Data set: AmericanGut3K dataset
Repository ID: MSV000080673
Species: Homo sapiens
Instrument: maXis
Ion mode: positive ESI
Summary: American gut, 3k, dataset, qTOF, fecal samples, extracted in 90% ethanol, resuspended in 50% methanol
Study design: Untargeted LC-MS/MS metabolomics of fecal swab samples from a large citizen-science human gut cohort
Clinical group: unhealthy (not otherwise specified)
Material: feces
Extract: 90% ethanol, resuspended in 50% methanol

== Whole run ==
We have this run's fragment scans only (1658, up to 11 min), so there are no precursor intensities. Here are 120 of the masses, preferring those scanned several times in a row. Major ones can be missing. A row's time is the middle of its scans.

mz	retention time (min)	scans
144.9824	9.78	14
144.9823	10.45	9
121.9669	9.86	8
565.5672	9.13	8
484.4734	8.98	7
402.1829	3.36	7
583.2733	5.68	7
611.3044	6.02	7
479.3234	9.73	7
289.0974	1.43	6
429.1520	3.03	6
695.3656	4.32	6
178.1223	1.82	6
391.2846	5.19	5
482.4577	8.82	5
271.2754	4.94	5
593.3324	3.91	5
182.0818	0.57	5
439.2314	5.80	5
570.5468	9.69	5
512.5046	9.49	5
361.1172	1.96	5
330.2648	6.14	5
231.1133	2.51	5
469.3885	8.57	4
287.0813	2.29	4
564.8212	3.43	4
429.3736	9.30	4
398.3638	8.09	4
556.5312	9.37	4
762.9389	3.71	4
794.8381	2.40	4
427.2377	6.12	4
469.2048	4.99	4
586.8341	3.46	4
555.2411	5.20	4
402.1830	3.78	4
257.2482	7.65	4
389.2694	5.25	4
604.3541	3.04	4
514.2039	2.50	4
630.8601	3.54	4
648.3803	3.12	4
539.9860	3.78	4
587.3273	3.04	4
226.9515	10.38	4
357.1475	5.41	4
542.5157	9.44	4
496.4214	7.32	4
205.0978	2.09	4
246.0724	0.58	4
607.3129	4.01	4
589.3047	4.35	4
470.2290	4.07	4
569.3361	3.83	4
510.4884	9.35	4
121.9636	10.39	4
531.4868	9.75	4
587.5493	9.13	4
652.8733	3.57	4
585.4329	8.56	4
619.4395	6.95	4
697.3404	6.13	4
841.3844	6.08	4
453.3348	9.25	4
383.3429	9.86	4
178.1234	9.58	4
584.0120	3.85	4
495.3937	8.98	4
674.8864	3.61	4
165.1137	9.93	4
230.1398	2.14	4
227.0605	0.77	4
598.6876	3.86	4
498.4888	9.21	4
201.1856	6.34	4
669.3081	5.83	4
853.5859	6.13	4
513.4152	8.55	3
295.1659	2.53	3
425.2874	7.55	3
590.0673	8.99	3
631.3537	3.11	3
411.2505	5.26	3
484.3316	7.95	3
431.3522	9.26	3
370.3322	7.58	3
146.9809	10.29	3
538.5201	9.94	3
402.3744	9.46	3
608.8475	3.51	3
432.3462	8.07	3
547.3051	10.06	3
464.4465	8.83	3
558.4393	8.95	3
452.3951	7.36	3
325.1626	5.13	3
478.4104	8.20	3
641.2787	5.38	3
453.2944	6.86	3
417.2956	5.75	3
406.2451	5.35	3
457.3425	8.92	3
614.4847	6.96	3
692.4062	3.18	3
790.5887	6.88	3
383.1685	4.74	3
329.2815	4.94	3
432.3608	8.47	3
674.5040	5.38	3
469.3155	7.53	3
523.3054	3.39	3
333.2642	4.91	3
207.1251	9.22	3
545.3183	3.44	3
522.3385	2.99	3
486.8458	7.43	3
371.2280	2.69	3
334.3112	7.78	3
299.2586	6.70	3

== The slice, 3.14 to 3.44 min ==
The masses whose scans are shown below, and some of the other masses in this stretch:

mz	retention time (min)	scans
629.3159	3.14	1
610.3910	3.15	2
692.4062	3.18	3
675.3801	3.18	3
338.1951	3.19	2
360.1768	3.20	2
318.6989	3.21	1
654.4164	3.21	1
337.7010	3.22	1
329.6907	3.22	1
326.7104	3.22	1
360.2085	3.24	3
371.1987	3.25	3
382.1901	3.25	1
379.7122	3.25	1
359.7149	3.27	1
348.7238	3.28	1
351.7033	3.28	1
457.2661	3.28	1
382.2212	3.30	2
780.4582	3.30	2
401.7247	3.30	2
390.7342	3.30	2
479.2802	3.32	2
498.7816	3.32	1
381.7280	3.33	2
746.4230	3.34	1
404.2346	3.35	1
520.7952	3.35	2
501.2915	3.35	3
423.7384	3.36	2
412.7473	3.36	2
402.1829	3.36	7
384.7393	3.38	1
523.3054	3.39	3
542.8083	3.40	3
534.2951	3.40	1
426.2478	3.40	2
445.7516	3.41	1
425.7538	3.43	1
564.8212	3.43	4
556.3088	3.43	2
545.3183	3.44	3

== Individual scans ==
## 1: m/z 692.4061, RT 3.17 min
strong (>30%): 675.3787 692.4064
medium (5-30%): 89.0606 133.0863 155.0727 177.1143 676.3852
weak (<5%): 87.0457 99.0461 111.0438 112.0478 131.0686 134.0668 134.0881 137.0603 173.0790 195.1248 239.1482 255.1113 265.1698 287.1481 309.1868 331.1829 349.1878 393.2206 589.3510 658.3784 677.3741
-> Tentative composition C30H62NO16+. Another ion of the same compound would help confirm this.

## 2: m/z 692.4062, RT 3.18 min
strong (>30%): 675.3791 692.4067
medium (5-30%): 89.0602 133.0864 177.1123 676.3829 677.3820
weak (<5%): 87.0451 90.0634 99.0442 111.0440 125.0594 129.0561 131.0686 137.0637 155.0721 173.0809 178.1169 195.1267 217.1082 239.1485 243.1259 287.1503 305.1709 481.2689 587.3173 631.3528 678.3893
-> Likely formula C30H58O16 ([M+NH4]+, ion C30H62NO16+). Confidence 0.91.
Peak assignments: 87.0451 C4H7O2+; 89.0602 C4H9O2+; 99.0442 C5H7O2+; 111.0440 C6H7O2+; 125.0594 C7H9O2+; 675.3791 C30H59O16+ loss of NH3; 692.4067 precursor
Candidates for C30H58O16 [M+NH4]+, with the chance of each: OCCOCCOCCOCCOCCOCCOC1COC2C(OCCOCCOCCOCCOCCOCCO)COC12 (in silico) 8%; O=C(O)CCCCC(=O)OCCOCCOCCOCCOCCOCCOCCOCCOCCOCCOCCOCCO 4%; O=C(CCCCC(=O)OCCOCCOCCOCCOCCOCCO)OCCOCCOCCOCCOCCOCCO (in silico) 3%; other 85%

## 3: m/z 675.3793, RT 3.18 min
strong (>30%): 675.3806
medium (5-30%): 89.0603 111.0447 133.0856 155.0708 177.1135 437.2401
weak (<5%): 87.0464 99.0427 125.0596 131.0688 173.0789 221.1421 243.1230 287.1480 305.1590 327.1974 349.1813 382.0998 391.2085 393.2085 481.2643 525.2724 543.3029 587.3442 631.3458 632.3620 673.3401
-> Elutes with scan 2, and the two masses fit one molecule, C30H58O16, as [M+NH4]+ there and [M+H]+ here. The ion is then C30H59O16+.
Peak assignments: 89.0603 C4H9O2+; 111.0447 C6H7O2+; 125.0596 C7H9O2+; 155.0708 C8H11O3+; 243.1230 C12H19O5+; 327.1974 C21H27O3+; 349.1813 C23H25O3+; 437.2401 C20H37O10+; 481.2643 C22H41O11+; 543.3029 C24H47O13+; 675.3806 precursor
Candidates for C30H58O16 [M+H]+, with the chance of each: COCC(OC)C(OC)C(OC1OC(COC2OC(COC)C(OC)C(OC)C2OC)C(OC)C(OC)C1OC)C(COC)OC 10%; COC(=O)CCOCCOCCOCCOCCOCCOCCOCCOCCOCCOCCOCCOCCC(=O)OC 8%; COCC(OC)C(OC)C(OC)C(COC1OC(COC)C(OC)C(OC2OC(COC)C(OC)C(OC)C2OC)C1OC)OC 8%; COCC(OC)C(OC)C(OC)C(COC1OC(COC2OC(COC)C(OC)C(OC)C2OC)C(OC)C(OC)C1OC)OC 7%; COC(=O)CCOCCOCCOCCOCCOCCOCCOCCOCCOCCOCCOCCOCCOC(C)=O 6%; other 61%

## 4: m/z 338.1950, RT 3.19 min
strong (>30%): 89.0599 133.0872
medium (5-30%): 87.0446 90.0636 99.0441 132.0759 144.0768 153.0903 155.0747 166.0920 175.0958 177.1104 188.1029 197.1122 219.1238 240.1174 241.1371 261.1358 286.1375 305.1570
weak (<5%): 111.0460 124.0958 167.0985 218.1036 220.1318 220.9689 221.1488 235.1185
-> Likely formula C16H29NO5 ([M+Na]+, ion C16H29NNaO5+). Another ion of the same compound would help confirm this. Confidence 0.81.
Peak assignments: 87.0446 C4H7O2+; 89.0599 C4H9O2+; 99.0441 C5H7O2+; 218.1036 C9H16NO5+; 219.1238 C10H19O5+; 220.1318 C11H19NNaO2+

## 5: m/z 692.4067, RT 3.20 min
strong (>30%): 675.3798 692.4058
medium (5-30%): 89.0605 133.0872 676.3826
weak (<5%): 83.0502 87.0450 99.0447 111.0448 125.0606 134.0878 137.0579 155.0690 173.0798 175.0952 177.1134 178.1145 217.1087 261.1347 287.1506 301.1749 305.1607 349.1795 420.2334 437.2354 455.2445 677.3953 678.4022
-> Likely formula C30H58O16 ([M+NH4]+, ion C30H62NO16+). Confidence 0.90.
Peak assignments: 83.0502 C5H7O+; 87.0450 C4H7O2+; 89.0605 C4H9O2+; 111.0448 C6H7O2+; 125.0606 C7H9O2+; 261.1347 C12H21O6+; 675.3798 C30H59O16+ loss of NH3; 692.4058 precursor
Candidates for C30H58O16 [M+NH4]+, with the chance of each: OCCOCCOCCOCCOCCOCCOC1COC2C(OCCOCCOCCOCCOCCOCCO)COC12 (in silico) 8%; O=C(O)CCCCC(=O)OCCOCCOCCOCCOCCOCCOCCOCCOCCOCCOCCOCCO 4%; O=C(CCCCC(=O)OCCOCCOCCOCCOCCOCCO)OCCOCCOCCOCCOCCOCCO (in silico) 3%; other 85%

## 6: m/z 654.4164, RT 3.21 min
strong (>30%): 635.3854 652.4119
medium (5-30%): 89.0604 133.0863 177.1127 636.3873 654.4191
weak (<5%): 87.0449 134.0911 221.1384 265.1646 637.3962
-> Tentatively HO-PEG14-OH, OCCOCCOCCOCCOCCOCCOCCOCCOCCOCCOCCOCCOCCOCCO (C28H58O15, [M+NH4]+). The selected precursor is its M+2 isotope peak. Confidence 0.68.

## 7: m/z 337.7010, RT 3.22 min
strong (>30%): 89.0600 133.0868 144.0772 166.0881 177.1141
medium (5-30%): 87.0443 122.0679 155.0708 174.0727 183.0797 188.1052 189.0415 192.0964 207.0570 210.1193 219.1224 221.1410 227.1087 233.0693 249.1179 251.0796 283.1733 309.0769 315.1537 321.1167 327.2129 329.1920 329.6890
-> Small ions: 89.0600 C4H9O2+, 87.0443 C4H7O2+. Commonly read as 89.0600 (polyethylene glycol unit), though other structures fit.

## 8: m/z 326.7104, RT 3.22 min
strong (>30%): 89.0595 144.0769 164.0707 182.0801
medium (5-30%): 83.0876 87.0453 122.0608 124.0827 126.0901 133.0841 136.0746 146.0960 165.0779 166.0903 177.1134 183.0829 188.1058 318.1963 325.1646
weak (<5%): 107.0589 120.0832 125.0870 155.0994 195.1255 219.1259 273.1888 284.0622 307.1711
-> Small ions: 122.0608 C7H8NO+, 89.0595 C4H9O2+. Commonly read as 89.0595 (polyethylene glycol unit), though other structures fit.

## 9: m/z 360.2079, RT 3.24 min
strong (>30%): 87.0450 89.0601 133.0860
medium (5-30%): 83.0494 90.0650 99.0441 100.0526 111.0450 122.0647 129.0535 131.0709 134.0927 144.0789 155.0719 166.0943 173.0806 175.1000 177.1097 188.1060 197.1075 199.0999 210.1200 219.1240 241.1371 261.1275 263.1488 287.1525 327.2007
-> Small ions: 131.0709 C6H11O3+, 111.0450 C6H7O2+, 89.0601 C4H9O2+, 87.0450 C4H7O2+. Commonly read as 89.0601 (polyethylene glycol unit), though other structures fit.

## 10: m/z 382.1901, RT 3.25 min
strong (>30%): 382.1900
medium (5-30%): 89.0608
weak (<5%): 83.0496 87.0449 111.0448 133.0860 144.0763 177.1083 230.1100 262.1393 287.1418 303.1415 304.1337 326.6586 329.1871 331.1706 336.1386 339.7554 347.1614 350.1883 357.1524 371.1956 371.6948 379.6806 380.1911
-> Small ions: 111.0448 C6H7O2+, 89.0608 C4H9O2+, 87.0449 C4H7O2+, 83.0496 C5H7O+. Commonly read as 89.0608 (polyethylene glycol unit), though other structures fit.

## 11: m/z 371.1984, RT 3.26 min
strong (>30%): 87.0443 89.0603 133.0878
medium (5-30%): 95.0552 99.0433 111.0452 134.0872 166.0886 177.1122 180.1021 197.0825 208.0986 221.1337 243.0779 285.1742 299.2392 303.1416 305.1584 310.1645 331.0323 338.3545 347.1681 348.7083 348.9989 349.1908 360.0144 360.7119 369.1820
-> Small ions: 111.0452 C6H7O2+, 89.0603 C4H9O2+, 87.0443 C4H7O2+. Commonly read as 89.0603 (polyethylene glycol unit), though other structures fit.

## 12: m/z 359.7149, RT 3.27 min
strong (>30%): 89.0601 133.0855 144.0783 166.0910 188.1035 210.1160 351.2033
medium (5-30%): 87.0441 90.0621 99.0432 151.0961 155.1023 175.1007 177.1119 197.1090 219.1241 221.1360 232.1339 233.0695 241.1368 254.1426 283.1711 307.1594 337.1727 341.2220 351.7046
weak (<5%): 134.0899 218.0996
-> Small ions: 89.0601 C4H9O2+, 87.0441 C4H7O2+. Commonly read as 89.0601 (polyethylene glycol unit), though other structures fit.

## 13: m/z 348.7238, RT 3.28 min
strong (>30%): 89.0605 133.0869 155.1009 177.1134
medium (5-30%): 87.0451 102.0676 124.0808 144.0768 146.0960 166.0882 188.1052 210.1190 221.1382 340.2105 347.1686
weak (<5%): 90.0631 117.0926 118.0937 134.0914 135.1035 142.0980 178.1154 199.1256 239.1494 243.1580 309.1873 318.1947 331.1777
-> Small ions: 144.0768 C5H10N3O2+, 89.0605 C4H9O2+, 87.0451 C4H7O2+. Commonly read as 89.0605 (polyethylene glycol unit), though other structures fit.

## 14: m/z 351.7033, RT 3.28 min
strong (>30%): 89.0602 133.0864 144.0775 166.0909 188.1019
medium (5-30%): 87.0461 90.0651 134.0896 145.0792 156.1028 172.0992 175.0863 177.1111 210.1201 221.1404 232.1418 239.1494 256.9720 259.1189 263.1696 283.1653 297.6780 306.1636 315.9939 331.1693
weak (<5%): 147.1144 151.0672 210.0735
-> Small ions: 89.0602 C4H9O2+. Commonly read as 89.0602 (polyethylene glycol unit), though other structures fit.

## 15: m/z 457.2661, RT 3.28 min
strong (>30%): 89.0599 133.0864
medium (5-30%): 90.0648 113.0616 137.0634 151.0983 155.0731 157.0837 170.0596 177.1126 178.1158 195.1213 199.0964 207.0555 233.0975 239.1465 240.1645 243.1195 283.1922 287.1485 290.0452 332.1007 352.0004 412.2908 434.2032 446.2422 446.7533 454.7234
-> Tentative composition C21H37N4O7+. Confidence 0.68.
Peak assignments: 89.0599 C4H9O2+; 151.0983 C7H11N4+; 155.0731 C11H9N+•; 199.0964 C10H15O4+; 207.0555 C13H7N2O+; 233.0975 C17H13O+; 243.1195 C7H19N2O7+; 283.1922 C16H27O4+; 287.1485 C12H21N3O5+•

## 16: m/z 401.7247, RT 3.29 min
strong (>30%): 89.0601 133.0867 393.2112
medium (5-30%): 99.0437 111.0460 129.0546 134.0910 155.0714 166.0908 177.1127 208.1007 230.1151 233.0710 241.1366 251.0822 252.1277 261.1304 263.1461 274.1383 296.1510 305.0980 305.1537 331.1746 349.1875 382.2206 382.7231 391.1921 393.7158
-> Small ions: 155.0714 C8H11O3+, 89.0601 C4H9O2+. Commonly read as 89.0601 (polyethylene glycol unit), though other structures fit.

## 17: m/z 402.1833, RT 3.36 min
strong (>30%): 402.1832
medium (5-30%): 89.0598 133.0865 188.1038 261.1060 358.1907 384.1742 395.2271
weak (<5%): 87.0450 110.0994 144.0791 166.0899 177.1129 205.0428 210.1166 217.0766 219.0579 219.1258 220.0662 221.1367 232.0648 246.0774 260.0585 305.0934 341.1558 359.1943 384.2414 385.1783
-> moxifloxacin, COc1c(N2CC3CCCNC3C2)c(F)cc2c(=O)c(C(=O)O)cn(C3CC3)c12 or a close isomer (C21H24FN3O4, [M+H]+). Confidence 0.97. Class: Quinolines and derivatives.
Peak assignments: 87.0450 C4H7O2+; 166.0899 C9H11FN2+•; 188.1038 C7H14N3O3+; 217.0766 C15H9N2+; 219.0579 C11H8FN2O2+; 219.1258 C13H17NO2+•; 220.0662 C11H9FN2O2+•; 246.0774 C13H12NO4+; 305.0934 C15H14FN2O4+ loss of C6H11N; 384.1742 C21H23FN3O3+ loss of H2O; 402.1832 precursor
Candidates for C21H24FN3O4 [M+H]+, with the chance of each: moxifloxacin, COc1c(N2CC3CCCNC3C2)c(F)cc2c(=O)c(C(=O)O)cn(C3CC3)c12 44%; COc1cc2c(=O)c(C(=O)O)cn(C3CC3)c2c(F)c1N1CC2CCCNC2C1 5%; COc1c(N2CCC(=CCN)CC2)c(F)cc2c(=O)c(C(=O)O)cn(C3CC3)c12 4%; other 47%

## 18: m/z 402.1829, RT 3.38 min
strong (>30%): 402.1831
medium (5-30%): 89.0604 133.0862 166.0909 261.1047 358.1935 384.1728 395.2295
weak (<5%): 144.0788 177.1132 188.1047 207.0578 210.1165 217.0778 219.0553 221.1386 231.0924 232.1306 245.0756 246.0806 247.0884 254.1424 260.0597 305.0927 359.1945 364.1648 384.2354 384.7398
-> moxifloxacin, COc1c(N2CC3CCCNC3C2)c(F)cc2c(=O)c(C(=O)O)cn(C3CC3)c12 or a close isomer (C21H24FN3O4, [M+H]+). Confidence 0.97. Class: Quinolines and derivatives.
Peak assignments: 166.0909 C9H11FN2+•; 207.0578 C10H8FN2O2+; 232.1306 C9H18N3O4+; 246.0806 C13H11FN2O2+•; 247.0884 C13H12FN2O2+; 260.0597 C13H9FN2O3+•; 261.1047 C14H14FN2O2+; 358.1935 C20H25FN3O2+ loss of CO2; 384.1728 C21H23FN3O3+ loss of H2O; 402.1831 precursor
Candidates for C21H24FN3O4 [M+H]+, with the chance of each: moxifloxacin, COc1c(N2CC3CCCNC3C2)c(F)cc2c(=O)c(C(=O)O)cn(C3CC3)c12 45%; COc1cc2c(=O)c(C(=O)O)cn(C3CC3)c2c(F)c1N1CC2CCCNC2C1 5%; COc1c(N2CCC(=CCN)CC2)c(F)cc2c(=O)c(C(=O)O)cn(C3CC3)c12 4%; other 46%

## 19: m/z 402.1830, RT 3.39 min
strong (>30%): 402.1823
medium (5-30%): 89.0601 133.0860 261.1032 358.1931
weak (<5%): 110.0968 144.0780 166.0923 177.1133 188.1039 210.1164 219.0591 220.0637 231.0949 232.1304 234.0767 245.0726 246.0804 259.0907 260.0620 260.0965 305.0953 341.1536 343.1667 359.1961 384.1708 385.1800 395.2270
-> moxifloxacin, COc1c(N2CC3CCCNC3C2)c(F)cc2c(=O)c(C(=O)O)cn(C3CC3)c12 or a close isomer (C21H24FN3O4, [M+H]+). Confidence 0.99. Class: Quinolines and derivatives.
Peak assignments: 110.0968 C7H12N+; 144.0780 C5H10N3O2+; 188.1039 C7H14N3O3+; 220.0637 C14H8N2O+•; 231.0949 C13H12FN2O+; 232.1304 C9H18N3O4+; 234.0767 C12H12NO4+; 245.0726 C13H10FN2O2+; 246.0804 C13H11FN2O2+•; 260.0965 C14H13FN2O2+•; 261.1032 C14H14FN2O2+; 305.0953 C15H14FN2O4+ loss of C6H11N; 341.1536 C19H20FN3O2+•; 343.1667 C19H23N2O4+ loss of C2H2FN; 358.1931 C20H25FN3O2+ loss of CO2; 385.1800 C21H24FN3O3+•; 402.1823 precursor
Candidates for C21H24FN3O4 [M+H]+, with the chance of each: moxifloxacin, COc1c(N2CC3CCCNC3C2)c(F)cc2c(=O)c(C(=O)O)cn(C3CC3)c12 45%; COc1cc2c(=O)c(C(=O)O)cn(C3CC3)c2c(F)c1N1CC2CCCNC2C1 5%; COc1c(N2CCC(=CCN)CC2)c(F)cc2c(=O)c(C(=O)O)cn(C3CC3)c12 4%; other 46%

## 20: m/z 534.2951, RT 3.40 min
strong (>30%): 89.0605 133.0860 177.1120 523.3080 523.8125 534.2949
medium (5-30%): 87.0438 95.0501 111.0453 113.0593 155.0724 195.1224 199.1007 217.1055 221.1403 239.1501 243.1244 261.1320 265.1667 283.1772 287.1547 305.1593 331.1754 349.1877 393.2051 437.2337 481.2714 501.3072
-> Small ions: 111.0453 C6H7O2+, 95.0501 C6H7O+, 89.0605 C4H9O2+, 87.0438 C4H7O2+. Commonly read as 89.0605 (polyethylene glycol unit), though other structures fit.

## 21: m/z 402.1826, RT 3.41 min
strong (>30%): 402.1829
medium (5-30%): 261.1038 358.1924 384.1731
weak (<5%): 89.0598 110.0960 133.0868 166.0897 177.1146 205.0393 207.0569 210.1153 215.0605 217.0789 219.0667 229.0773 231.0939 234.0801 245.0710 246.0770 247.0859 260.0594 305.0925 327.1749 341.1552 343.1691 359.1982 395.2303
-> Formula C21H24FN3O4, ion [M+H]+. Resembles moxifloxacin (COc1c(N2CC3CCCNC3C2)c(F)cc2c(=O)c(C(=O)O)cn(C3CC3)c12) but not peak for peak; possibly an isomer. Compound class: Quinolines and derivatives.
Peak assignments: 110.0960 C7H12N+; 217.0789 C12H10FN2O+; 231.0939 C13H12FN2O+; 246.0770 C13H12NO4+; 247.0859 C13H13NO4+•; 260.0594 C13H9FN2O3+•; 261.1038 C14H14FN2O2+; 327.1749 C19H22FN3O+•; 343.1691 C19H22FN3O2+•; 358.1924 C20H25FN3O2+ loss of CO2; 384.1731 C21H23FN3O3+ loss of H2O; 402.1829 precursor

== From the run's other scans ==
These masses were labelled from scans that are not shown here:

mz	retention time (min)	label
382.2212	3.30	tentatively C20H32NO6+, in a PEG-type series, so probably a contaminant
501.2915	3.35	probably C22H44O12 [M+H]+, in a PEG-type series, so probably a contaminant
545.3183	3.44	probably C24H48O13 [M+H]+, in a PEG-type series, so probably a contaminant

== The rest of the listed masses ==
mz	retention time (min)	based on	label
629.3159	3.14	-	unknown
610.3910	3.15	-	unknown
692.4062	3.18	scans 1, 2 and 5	probably C30H58O16 [M+NH4]+
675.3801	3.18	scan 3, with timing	probably [M+H]+ of the molecule that gives 692.4062 (C30H58O16)
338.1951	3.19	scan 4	probably C16H29NO5 [M+Na]+, in a PEG-type series, so probably a contaminant
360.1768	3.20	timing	probably [M+2Na-H]+ of the molecule that gives 338.1951 (C16H29NO5), in a PEG-type series, so probably a contaminant
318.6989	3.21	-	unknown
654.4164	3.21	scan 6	perhaps an isotope peak of C28H62NO15+
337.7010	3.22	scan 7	unknown
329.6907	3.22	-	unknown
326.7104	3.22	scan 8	unknown
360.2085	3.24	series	likely a PEG-type polymer or detergent, in a series with steps of C2H4O
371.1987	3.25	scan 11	unknown
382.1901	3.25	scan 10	unknown
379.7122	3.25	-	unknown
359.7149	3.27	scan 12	unknown
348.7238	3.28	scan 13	unknown
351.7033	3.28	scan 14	unknown
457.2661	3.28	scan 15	tentatively C21H37N4O7+
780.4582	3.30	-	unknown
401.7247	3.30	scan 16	unknown
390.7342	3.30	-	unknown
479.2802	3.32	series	likely a PEG-type polymer or detergent, in a series with steps of C2H4O
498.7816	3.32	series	likely a PEG-type polymer or detergent, in a series with steps of C2H4O
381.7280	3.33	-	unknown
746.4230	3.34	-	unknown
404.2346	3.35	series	likely a PEG-type polymer or detergent, in a series with steps of C2H4O
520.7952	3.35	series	likely a PEG-type polymer or detergent, in a series with steps of C2H4O
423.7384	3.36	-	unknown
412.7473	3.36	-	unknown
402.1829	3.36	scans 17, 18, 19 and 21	moxifloxacin or an isomer, C21H24FN3O4 [M+H]+
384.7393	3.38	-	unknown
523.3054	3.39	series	likely a PEG-type polymer or detergent, in a series with steps of C2H4O
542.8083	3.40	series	likely a PEG-type polymer or detergent, in a series with steps of C2H4O
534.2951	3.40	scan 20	unknown
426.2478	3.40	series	likely a PEG-type polymer or detergent, in a series with steps of C2H4O
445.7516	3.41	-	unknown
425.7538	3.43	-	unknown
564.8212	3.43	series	likely a PEG-type polymer or detergent, in a series with steps of C2H4O
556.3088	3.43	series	likely a PEG-type polymer or detergent, in a series with steps of C2H4O

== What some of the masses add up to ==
- At 3.18 min, 2 masses probably come from one molecule, C30H58O16: 692.4062 [M+NH4]+ and 675.3801 [M+H]+.
- At 3.19 min, 2 masses probably come from one molecule, C16H29NO5, in a PEG-type series, so probably a contaminant: 338.1951 [M+Na]+ and 360.1768 [M+2Na-H]+.